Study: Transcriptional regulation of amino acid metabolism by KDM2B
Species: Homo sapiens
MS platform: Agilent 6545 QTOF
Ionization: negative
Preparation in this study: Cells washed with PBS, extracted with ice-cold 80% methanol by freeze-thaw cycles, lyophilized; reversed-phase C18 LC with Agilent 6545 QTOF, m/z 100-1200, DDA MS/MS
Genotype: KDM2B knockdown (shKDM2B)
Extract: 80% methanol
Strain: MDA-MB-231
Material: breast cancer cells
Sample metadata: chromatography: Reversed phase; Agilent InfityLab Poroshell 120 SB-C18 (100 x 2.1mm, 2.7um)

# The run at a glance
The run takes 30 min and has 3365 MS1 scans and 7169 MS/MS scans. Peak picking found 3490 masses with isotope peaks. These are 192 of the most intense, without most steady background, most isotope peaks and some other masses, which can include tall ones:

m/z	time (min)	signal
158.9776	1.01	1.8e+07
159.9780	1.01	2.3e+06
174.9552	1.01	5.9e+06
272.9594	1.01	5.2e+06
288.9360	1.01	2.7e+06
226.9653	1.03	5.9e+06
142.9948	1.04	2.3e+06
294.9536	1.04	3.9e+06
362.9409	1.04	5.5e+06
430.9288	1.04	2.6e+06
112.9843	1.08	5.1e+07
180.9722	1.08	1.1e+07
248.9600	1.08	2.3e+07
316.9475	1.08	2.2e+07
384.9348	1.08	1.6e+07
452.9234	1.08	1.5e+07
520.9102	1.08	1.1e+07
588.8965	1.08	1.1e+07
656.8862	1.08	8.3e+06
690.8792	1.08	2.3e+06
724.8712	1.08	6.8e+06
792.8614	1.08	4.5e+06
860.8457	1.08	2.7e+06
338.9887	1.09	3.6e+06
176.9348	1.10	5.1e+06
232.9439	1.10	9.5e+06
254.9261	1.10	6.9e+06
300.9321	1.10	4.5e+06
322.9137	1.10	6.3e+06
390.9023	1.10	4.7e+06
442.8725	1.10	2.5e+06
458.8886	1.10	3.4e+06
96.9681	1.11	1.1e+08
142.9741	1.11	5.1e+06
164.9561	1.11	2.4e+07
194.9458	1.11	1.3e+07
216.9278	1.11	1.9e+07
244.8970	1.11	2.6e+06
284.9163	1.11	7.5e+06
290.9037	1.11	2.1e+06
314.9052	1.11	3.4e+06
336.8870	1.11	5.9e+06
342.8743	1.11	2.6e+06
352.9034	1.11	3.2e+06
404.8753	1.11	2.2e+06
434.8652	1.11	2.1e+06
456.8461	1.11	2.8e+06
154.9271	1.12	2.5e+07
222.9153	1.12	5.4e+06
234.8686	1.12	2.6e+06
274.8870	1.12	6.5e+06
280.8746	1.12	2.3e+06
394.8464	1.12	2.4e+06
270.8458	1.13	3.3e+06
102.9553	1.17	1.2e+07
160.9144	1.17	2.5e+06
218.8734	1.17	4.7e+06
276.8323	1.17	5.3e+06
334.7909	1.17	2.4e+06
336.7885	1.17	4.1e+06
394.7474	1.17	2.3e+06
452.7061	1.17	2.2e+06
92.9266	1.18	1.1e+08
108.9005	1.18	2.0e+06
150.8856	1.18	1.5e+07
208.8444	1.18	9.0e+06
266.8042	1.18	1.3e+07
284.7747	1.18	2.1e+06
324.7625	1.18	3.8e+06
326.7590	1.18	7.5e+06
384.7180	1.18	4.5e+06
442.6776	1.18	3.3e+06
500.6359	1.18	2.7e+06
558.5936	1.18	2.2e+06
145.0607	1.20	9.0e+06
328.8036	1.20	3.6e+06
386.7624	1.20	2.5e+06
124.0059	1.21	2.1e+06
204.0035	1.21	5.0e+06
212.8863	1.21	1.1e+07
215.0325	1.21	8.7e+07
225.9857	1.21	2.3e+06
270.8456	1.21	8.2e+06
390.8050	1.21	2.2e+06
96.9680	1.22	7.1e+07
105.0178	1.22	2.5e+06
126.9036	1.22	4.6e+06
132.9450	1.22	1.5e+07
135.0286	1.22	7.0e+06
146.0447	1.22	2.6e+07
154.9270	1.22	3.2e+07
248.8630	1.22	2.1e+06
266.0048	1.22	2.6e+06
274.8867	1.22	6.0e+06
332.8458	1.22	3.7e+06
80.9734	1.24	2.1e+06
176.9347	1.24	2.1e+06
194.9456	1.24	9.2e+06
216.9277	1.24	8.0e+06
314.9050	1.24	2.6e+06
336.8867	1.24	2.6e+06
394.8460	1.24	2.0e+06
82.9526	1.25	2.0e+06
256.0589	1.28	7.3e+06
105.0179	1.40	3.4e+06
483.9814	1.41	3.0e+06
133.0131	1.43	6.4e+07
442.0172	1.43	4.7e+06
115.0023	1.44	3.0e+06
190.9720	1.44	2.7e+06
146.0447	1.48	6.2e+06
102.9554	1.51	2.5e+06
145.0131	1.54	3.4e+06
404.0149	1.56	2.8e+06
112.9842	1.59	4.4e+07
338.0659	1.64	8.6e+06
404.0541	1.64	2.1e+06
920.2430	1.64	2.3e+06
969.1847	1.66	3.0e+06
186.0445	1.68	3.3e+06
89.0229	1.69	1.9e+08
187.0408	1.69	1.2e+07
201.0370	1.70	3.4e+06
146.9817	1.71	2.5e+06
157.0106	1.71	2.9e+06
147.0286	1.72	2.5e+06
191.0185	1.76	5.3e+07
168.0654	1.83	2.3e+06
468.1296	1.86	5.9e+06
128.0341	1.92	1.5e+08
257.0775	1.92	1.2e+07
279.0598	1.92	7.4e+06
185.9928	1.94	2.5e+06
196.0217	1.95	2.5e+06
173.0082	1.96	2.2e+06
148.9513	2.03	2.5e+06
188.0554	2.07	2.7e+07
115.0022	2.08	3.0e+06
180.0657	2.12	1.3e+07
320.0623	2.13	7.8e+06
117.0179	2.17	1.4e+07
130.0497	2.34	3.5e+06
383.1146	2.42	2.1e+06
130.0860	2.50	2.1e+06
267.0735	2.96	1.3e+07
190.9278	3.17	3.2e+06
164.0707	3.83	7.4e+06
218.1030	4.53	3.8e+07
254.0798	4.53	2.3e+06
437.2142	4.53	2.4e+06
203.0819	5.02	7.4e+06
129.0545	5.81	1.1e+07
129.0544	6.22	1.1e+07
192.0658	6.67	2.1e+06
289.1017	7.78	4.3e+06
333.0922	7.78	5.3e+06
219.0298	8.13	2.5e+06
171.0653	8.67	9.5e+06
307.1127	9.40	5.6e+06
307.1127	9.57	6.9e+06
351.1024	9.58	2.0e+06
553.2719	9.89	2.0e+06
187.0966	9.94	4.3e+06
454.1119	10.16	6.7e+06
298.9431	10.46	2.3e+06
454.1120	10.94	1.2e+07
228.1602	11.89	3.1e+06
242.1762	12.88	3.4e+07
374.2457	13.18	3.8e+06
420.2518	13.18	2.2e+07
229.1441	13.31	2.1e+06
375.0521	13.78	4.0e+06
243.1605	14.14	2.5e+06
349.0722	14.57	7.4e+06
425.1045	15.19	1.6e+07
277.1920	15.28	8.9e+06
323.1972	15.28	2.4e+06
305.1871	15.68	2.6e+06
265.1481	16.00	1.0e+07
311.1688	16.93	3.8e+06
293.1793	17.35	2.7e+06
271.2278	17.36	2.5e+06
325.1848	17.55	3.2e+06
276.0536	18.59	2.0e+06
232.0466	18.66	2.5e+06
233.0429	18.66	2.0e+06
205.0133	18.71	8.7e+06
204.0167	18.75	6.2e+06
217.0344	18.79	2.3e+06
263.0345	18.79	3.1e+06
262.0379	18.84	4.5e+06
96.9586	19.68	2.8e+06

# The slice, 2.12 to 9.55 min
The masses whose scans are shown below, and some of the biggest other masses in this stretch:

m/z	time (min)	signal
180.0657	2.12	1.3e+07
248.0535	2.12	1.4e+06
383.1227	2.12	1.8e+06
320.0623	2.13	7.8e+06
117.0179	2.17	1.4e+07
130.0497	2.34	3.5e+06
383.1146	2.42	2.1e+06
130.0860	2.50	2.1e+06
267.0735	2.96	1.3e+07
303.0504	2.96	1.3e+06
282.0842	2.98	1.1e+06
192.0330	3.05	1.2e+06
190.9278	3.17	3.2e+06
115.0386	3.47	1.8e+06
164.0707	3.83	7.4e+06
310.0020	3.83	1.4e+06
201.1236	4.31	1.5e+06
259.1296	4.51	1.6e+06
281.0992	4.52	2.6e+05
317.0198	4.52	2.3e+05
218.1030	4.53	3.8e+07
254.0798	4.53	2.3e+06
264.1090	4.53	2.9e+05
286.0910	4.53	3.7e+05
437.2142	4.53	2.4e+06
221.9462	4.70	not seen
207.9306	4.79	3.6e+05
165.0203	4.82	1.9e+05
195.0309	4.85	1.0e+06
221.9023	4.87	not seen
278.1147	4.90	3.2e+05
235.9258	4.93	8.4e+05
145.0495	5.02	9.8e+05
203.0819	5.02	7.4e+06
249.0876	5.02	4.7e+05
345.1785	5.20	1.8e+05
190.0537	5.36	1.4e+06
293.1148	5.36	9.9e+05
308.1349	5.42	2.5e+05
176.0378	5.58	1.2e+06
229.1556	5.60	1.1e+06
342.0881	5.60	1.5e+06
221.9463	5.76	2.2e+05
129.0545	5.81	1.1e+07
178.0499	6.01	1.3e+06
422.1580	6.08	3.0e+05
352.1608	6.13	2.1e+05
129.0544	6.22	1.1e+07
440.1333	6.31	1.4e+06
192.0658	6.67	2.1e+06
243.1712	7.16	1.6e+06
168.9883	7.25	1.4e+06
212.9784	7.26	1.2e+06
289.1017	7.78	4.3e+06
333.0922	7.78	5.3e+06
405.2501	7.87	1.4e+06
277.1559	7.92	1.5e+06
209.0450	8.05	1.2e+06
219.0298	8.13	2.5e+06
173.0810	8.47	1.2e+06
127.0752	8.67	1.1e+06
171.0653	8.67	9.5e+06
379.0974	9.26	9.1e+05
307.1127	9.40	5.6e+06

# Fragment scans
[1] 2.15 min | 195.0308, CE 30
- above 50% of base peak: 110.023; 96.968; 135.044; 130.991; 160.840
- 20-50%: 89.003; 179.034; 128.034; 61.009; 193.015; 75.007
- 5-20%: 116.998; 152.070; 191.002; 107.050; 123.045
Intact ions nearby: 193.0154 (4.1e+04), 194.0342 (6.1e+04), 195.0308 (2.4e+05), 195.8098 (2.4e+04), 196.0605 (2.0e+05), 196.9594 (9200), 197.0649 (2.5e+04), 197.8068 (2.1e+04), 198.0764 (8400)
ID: No confident match or formula.

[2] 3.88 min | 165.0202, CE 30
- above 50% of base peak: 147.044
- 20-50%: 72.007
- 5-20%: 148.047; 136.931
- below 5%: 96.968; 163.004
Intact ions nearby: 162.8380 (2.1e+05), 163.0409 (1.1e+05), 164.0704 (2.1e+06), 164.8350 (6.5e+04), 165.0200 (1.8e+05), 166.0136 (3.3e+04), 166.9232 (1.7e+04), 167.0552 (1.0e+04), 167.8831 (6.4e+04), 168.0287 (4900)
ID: Ion C8H5O4-, likely [M-H]- of C8H6O4; structure open. Some main peaks are unassigned, so the spectrum may be mixed.

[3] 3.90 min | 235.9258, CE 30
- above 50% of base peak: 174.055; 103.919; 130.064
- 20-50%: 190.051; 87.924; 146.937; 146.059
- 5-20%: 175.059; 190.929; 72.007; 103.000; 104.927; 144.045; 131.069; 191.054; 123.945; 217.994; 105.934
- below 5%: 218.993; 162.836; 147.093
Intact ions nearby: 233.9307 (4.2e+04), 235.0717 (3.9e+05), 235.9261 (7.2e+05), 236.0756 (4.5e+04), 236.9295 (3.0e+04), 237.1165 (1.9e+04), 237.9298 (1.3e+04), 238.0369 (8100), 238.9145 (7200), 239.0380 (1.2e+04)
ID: Reads as inorganic or metal-containing ion. A better scan would help confirm this.

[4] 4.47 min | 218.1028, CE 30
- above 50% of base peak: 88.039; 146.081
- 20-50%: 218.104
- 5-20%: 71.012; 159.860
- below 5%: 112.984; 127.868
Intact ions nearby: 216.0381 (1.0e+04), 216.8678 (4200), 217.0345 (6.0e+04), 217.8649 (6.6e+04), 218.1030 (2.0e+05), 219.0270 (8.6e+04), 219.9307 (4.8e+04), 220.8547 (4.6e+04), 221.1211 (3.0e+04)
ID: [M-H]- of C9H17NO5: pantothenic acid, CC(C)(CO)C(O)C(=O)NCCC(=O)O. Likely class: Organooxygen compounds.
Annotated peaks:
- 71.012 C3H3O2-
- 88.039 C3H6NO2-
- 146.081 C6H12NO3- (*NC(=O)C(O)C(C)(C)CO)
Candidates for C9H17NO5 [M-H]-, with the chance of each:
- pantothenic acid, CC(C)(CO)C(O)C(=O)NCCC(=O)O 96%
- something else 4%

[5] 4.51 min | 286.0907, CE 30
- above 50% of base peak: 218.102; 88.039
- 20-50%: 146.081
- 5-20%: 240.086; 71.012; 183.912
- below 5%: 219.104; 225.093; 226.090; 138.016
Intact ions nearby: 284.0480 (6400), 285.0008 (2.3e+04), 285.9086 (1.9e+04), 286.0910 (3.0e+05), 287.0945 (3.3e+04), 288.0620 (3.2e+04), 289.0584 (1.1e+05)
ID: Comes out with scan 4, and together they fit one molecule, C9H17NO5, as [M-H]- there and [M-H+HCOONa]- here. That would make the ion C10H17NNaO7-.
Annotated peaks:
- 71.012 C3H3O2-
- 88.039 C3H6NO2-
- 146.081 C6H12NO3-
- 218.102 C9H16NO5-

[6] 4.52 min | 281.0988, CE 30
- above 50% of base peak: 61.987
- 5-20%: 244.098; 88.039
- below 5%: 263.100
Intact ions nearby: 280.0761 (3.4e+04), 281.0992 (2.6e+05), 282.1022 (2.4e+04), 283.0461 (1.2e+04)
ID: Appears at about the same time as scan 4, and the two masses fit one molecule, C9H17NO5, as [M-H]- there and [M+NO3]- here. The ion is then C9H17N2O8-.
Annotated peaks:
- 88.039 C3H6NO2-

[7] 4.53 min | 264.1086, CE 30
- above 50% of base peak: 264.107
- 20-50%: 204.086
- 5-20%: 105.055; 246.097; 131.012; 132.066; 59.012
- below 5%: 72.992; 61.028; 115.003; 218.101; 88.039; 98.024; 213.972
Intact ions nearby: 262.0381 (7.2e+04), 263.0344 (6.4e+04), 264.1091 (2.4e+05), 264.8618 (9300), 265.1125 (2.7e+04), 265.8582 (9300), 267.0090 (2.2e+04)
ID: Elutes with scan 4, and the two masses fit one molecule, C9H17NO5, as [M-H]- there and [M+HCOO]- here. That would make the ion C10H18NO7-.
Annotated peaks:
- 61.028 C2H5O2-
- 72.992 C2HO3-
- 88.039 C3H6NO2-
- 98.024 C4H4NO2-
- 105.055 C4H9O3-
- 115.003 C4H3O4-
- 132.066 C5H10NO3-
- 204.086 C8H14NO5-
- 218.101 C9H16NO5-
- 246.097 C10H16NO6-
- 264.107 precursor

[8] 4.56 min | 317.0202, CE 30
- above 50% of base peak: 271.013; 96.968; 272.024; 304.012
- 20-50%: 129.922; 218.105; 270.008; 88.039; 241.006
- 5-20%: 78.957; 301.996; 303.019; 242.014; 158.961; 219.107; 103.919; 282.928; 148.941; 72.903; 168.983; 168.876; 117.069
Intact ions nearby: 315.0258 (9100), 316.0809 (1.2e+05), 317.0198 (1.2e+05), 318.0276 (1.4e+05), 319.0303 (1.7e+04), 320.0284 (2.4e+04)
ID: Precursor loses CH2O2 to 271.013.

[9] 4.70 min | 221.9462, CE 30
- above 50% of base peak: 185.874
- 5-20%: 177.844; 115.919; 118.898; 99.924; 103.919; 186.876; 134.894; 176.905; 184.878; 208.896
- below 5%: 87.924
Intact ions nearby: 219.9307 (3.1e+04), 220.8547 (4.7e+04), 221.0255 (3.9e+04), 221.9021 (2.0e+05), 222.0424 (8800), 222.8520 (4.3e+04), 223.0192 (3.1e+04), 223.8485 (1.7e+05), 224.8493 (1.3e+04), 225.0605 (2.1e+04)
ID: Reads as inorganic or metal-containing ion.

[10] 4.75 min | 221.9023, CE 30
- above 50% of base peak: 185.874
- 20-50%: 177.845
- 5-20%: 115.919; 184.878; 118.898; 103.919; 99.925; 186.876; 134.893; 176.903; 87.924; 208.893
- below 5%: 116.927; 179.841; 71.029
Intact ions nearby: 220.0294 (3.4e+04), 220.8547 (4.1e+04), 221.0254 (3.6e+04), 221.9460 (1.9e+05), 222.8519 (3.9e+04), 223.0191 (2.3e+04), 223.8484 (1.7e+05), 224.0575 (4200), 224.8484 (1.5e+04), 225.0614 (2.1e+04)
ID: Reads as inorganic or metal-containing ion.

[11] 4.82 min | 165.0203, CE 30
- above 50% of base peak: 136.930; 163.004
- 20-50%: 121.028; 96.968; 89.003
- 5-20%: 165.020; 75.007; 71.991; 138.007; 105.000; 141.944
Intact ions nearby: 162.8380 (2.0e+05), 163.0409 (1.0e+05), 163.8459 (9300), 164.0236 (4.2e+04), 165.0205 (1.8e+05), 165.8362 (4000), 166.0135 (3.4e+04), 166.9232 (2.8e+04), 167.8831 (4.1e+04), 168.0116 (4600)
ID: Ion formula probably C8H5O4-. This spectrum alone may not be enough to confirm it.

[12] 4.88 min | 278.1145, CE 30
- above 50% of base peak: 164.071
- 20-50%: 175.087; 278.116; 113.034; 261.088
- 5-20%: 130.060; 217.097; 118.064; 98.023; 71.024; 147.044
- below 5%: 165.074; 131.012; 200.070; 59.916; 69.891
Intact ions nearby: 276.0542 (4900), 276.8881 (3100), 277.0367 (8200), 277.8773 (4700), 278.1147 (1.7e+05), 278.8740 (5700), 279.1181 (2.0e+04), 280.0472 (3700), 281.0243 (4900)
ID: Composition C13H16N3O4-; not identified further.
Annotated peaks:
- 71.024 C2H3N2O-
- 98.023 C4H4NO2-
- 113.034 C4H5N2O2-
- 130.060 C4H8N3O2-
- 147.044 C9H7O2-
- 164.071 C9H10NO2-
- 217.097 C12H13N2O2-

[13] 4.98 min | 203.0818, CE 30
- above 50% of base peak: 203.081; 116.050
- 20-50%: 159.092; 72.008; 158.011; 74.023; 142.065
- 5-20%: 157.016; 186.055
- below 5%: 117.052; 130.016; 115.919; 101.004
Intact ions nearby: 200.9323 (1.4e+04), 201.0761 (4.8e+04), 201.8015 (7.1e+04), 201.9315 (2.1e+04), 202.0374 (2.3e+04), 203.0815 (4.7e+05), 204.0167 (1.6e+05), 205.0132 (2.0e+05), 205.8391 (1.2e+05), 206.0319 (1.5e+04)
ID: [M-H]- of Tryptophan (C11H12N2O2); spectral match. NC(Cc1c[nH]c2ccccc12)C(=O)O.
Annotated peaks:
- 72.008 C2H2NO2-
- 74.023 C2H4NO2- glycinate
- 116.050 C8H6N- (*c1c[nH]c2ccccc12)
- 142.065 C10H8N-
- 159.092 C10H11N2-
- 186.055 C11H8NO2-
- 203.081 precursor

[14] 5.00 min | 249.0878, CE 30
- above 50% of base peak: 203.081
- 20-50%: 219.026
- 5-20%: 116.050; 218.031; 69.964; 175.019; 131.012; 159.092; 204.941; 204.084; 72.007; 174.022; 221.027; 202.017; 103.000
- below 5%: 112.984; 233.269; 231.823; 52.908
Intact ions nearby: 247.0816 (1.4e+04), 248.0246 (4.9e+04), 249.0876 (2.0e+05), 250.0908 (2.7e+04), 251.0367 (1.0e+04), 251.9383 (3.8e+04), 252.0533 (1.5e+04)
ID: Appears at about the same time as scan 13, and together they fit one molecule, C11H12N2O2, as [M-H]- there and [M+HCOO]- here. So this ion is probably C12H13N2O4-.
Annotated peaks:
- 116.050 C8H6N-
- 159.092 C10H11N2-
- 203.081 C11H11N2O2-

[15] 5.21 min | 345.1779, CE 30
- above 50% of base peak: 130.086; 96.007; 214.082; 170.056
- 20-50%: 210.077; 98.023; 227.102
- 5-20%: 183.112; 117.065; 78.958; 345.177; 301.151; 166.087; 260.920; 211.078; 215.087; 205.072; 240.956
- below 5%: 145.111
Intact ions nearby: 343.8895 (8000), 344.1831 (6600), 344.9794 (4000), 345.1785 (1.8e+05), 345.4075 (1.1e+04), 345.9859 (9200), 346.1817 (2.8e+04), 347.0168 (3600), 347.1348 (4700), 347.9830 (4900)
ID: Ion C14H25N4O6-, likely [M-H]- of C14H26N4O6; structure open.
Annotated peaks:
- 96.007 C4H2NO2-
- 117.065 C4H9N2O2-
- 130.086 C6H12NO2-
- 166.087 C9H12NO2-
- 170.056 C6H8N3O3-
- 183.112 C9H15N2O2-
- 210.077 C13H10N2O-•
- 214.082 C8H12N3O4-
- 227.102 C10H15N2O4-
- 345.177 precursor
Candidates for C14H26N4O6 [M-H]-, with the chance of each:
- Thr-Asn-Leu, CC(C)CC(NC(=O)C(CC(N)=O)NC(=O)C(N)C(C)O)C(=O)O 9%
- Thr-Asn-Ile, CCC(C)C(NC(=O)C(CC(N)=O)NC(=O)C(N)C(C)O)C(=O)O 5%
- something else 86%

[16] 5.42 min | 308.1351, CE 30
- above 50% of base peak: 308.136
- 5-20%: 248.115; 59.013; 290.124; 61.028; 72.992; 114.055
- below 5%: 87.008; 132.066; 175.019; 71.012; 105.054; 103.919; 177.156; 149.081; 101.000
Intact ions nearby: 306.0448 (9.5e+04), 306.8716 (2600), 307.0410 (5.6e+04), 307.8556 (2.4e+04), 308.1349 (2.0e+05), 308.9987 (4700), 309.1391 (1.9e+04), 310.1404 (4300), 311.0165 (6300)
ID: Precursor loses C8H13NO5 to 105.054.

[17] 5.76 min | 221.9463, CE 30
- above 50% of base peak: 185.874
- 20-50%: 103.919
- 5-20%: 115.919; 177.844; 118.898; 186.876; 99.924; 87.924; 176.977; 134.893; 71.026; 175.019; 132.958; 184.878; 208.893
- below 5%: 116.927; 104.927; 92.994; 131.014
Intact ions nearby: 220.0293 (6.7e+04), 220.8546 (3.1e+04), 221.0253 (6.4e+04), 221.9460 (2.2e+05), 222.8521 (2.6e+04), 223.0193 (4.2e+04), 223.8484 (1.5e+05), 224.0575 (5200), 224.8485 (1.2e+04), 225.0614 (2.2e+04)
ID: Reads as inorganic or metal-containing ion.

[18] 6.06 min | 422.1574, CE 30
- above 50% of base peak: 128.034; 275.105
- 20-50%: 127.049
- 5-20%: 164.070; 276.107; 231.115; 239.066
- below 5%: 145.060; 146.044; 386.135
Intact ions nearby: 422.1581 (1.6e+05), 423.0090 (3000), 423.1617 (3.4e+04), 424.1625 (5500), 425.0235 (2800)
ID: Ion C19H24N3O8-, likely [M-H]- of C19H25N3O8; structure open. Likely class: Carboxylic acids and derivatives.
Annotated peaks:
- 127.049 C5H7N2O2-
- 128.034 C5H6NO3-
- 164.070 C9H10NO2-
- 231.115 C18H15-
- 239.066 C10H11N2O5-
- 275.105 C17H13N3O-•
Candidates for C19H25N3O8 [M-H]-, with the chance of each:
- Glu-Glu-Phe, NC(CCC(=O)O)C(=O)NC(CCC(=O)O)C(=O)NC(Cc1ccccc1)C(=O)O 23%
- NC(CCC(=O)NC(CCC(=O)O)C(=O)NC(Cc1ccccc1)C(=O)O)C(=O)O (in silico) 6%
- something else 71%

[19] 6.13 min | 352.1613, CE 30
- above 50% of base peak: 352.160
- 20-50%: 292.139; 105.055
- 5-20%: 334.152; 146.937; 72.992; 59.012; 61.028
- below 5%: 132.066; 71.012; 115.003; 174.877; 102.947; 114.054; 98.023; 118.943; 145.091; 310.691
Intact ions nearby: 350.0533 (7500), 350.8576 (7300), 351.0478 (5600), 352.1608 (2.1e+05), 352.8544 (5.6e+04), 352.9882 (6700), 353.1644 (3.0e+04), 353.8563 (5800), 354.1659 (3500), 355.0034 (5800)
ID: No confident match or formula.

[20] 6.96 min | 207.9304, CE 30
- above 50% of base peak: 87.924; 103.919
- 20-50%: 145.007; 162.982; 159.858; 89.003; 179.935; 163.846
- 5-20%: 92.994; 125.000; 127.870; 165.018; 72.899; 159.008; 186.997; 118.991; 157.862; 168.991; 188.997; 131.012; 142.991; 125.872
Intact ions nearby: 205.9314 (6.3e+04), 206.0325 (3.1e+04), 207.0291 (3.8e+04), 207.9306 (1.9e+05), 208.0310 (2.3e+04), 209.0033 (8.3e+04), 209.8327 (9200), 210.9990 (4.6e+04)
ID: Reads as inorganic or metal-containing ion.

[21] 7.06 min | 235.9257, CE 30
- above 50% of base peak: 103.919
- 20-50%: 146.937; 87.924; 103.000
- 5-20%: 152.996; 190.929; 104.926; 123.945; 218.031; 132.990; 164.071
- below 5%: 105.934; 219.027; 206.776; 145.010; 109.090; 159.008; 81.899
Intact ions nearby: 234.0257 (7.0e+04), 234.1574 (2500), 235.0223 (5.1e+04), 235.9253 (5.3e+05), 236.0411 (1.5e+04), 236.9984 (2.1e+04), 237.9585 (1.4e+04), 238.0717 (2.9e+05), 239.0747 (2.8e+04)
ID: Reads as inorganic or metal-containing ion.

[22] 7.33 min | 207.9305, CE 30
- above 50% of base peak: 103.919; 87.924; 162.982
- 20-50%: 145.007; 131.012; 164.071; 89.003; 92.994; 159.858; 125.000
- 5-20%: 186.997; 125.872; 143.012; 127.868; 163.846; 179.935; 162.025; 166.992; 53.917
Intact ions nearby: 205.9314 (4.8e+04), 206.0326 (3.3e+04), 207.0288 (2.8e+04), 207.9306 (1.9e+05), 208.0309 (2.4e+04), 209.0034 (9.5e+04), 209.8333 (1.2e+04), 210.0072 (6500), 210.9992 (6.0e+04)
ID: Reads as inorganic or metal-containing ion.

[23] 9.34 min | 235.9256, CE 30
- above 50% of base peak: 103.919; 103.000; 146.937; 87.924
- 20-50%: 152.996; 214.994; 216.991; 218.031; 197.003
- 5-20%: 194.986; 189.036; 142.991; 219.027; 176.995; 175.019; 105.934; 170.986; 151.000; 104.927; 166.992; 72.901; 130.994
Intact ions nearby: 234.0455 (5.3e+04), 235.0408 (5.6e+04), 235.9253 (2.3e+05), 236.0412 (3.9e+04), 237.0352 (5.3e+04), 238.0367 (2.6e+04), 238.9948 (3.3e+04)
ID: Reads as inorganic or metal-containing ion. A better scan would help confirm this.

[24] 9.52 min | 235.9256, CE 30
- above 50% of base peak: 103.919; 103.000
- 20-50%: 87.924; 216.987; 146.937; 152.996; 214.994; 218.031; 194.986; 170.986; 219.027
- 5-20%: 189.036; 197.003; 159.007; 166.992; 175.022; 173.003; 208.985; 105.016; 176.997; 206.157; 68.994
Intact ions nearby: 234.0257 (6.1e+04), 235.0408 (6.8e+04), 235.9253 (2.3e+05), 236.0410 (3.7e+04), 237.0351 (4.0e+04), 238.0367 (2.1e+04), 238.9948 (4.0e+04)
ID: Reads as inorganic or metal-containing ion. A better scan would help confirm this.

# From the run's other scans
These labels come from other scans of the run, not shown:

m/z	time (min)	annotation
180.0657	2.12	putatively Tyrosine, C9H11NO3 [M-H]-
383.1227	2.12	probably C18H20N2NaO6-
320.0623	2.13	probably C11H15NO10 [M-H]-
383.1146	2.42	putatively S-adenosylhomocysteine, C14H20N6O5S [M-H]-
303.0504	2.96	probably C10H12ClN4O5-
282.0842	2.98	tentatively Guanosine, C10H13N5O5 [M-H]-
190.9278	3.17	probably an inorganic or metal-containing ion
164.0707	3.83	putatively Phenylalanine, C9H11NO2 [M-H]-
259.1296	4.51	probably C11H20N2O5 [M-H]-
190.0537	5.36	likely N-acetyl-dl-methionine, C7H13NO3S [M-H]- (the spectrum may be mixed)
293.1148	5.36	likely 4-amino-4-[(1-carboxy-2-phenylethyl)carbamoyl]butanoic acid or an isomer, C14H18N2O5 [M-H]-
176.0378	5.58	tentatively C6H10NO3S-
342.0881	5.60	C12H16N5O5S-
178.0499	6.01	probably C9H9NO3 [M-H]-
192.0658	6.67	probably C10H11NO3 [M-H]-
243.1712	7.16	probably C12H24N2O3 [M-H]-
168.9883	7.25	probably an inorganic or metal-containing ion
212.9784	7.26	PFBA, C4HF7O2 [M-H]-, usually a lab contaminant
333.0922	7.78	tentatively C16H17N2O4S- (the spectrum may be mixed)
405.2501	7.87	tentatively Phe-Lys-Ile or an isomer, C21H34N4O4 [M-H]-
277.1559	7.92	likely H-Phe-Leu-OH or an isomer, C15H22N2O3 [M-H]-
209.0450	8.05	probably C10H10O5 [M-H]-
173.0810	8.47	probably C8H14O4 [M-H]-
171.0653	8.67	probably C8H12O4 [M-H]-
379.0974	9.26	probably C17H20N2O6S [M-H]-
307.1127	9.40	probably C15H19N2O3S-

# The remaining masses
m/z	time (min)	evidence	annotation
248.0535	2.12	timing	probably [M-H+HCOONa]- of the molecule that gives 180.0657 (putatively Tyrosine)
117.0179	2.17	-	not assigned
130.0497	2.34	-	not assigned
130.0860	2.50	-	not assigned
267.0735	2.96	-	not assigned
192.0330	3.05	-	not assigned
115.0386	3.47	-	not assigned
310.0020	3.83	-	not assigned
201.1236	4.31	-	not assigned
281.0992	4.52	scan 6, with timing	probably [M+NO3]- of the molecule that gives 218.1030 (pantothenic acid)
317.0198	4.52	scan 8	not assigned
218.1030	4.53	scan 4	pantothenic acid, C9H17NO5 [M-H]-
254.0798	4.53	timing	probably [M+Cl]- of the molecule that gives 218.1030 (pantothenic acid)
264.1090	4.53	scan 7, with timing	probably [M+HCOO]- of the molecule that gives 218.1030 (pantothenic acid)
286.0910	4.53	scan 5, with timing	probably [M-H+HCOONa]- of the molecule that gives 218.1030 (pantothenic acid)
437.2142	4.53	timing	probably [2M-H]- of the molecule that gives 218.1030 (pantothenic acid)
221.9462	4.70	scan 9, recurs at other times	probably an inorganic or metal-containing ion (not in the survey scan, so doubtful) (perhaps background, or a peak's tail)
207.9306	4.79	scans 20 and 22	probably an inorganic or metal-containing ion
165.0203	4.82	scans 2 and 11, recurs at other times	probably C8H6O4 [M-H]- (the spectrum may be mixed) (perhaps background, or a peak's tail)
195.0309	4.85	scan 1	not assigned
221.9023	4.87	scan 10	probably an inorganic or metal-containing ion (not in the survey scan, so doubtful)
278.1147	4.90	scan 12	C13H16N3O4-
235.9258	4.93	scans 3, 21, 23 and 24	probably an inorganic or metal-containing ion
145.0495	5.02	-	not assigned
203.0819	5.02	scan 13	putatively Tryptophan, C11H12N2O2 [M-H]-
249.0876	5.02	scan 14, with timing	probably [M+HCOO]- of the molecule that gives 203.0819 (putatively Tryptophan)
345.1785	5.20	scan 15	probably C14H26N4O6 [M-H]-
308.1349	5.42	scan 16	not assigned
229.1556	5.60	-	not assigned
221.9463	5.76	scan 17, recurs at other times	probably an inorganic or metal-containing ion (perhaps background, or a peak's tail)
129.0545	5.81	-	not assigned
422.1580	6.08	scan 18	probably C19H25N3O8 [M-H]-
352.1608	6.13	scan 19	not assigned
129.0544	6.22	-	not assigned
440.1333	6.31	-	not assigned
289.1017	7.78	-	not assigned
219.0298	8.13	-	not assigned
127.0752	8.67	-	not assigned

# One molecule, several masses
- At 2.12 min, 2 masses probably come from one molecule, putatively Tyrosine (C9H11NO3): 180.0657 [M-H]- and 248.0535 [M-H+HCOONa]-.
- At 4.53 min, 6 masses probably come from one molecule, pantothenic acid (C9H17NO5): 218.1030 [M-H]-, 264.1090 [M+HCOO]-, 254.0798 [M+Cl]-, 281.0992 [M+NO3]-, 286.0910 [M-H+HCOONa]- and 437.2142 [2M-H]-.
- At 5.02 min, 2 masses probably come from one molecule, putatively Tryptophan (C11H12N2O2): 203.0819 [M-H]- and 249.0876 [M+HCOO]-.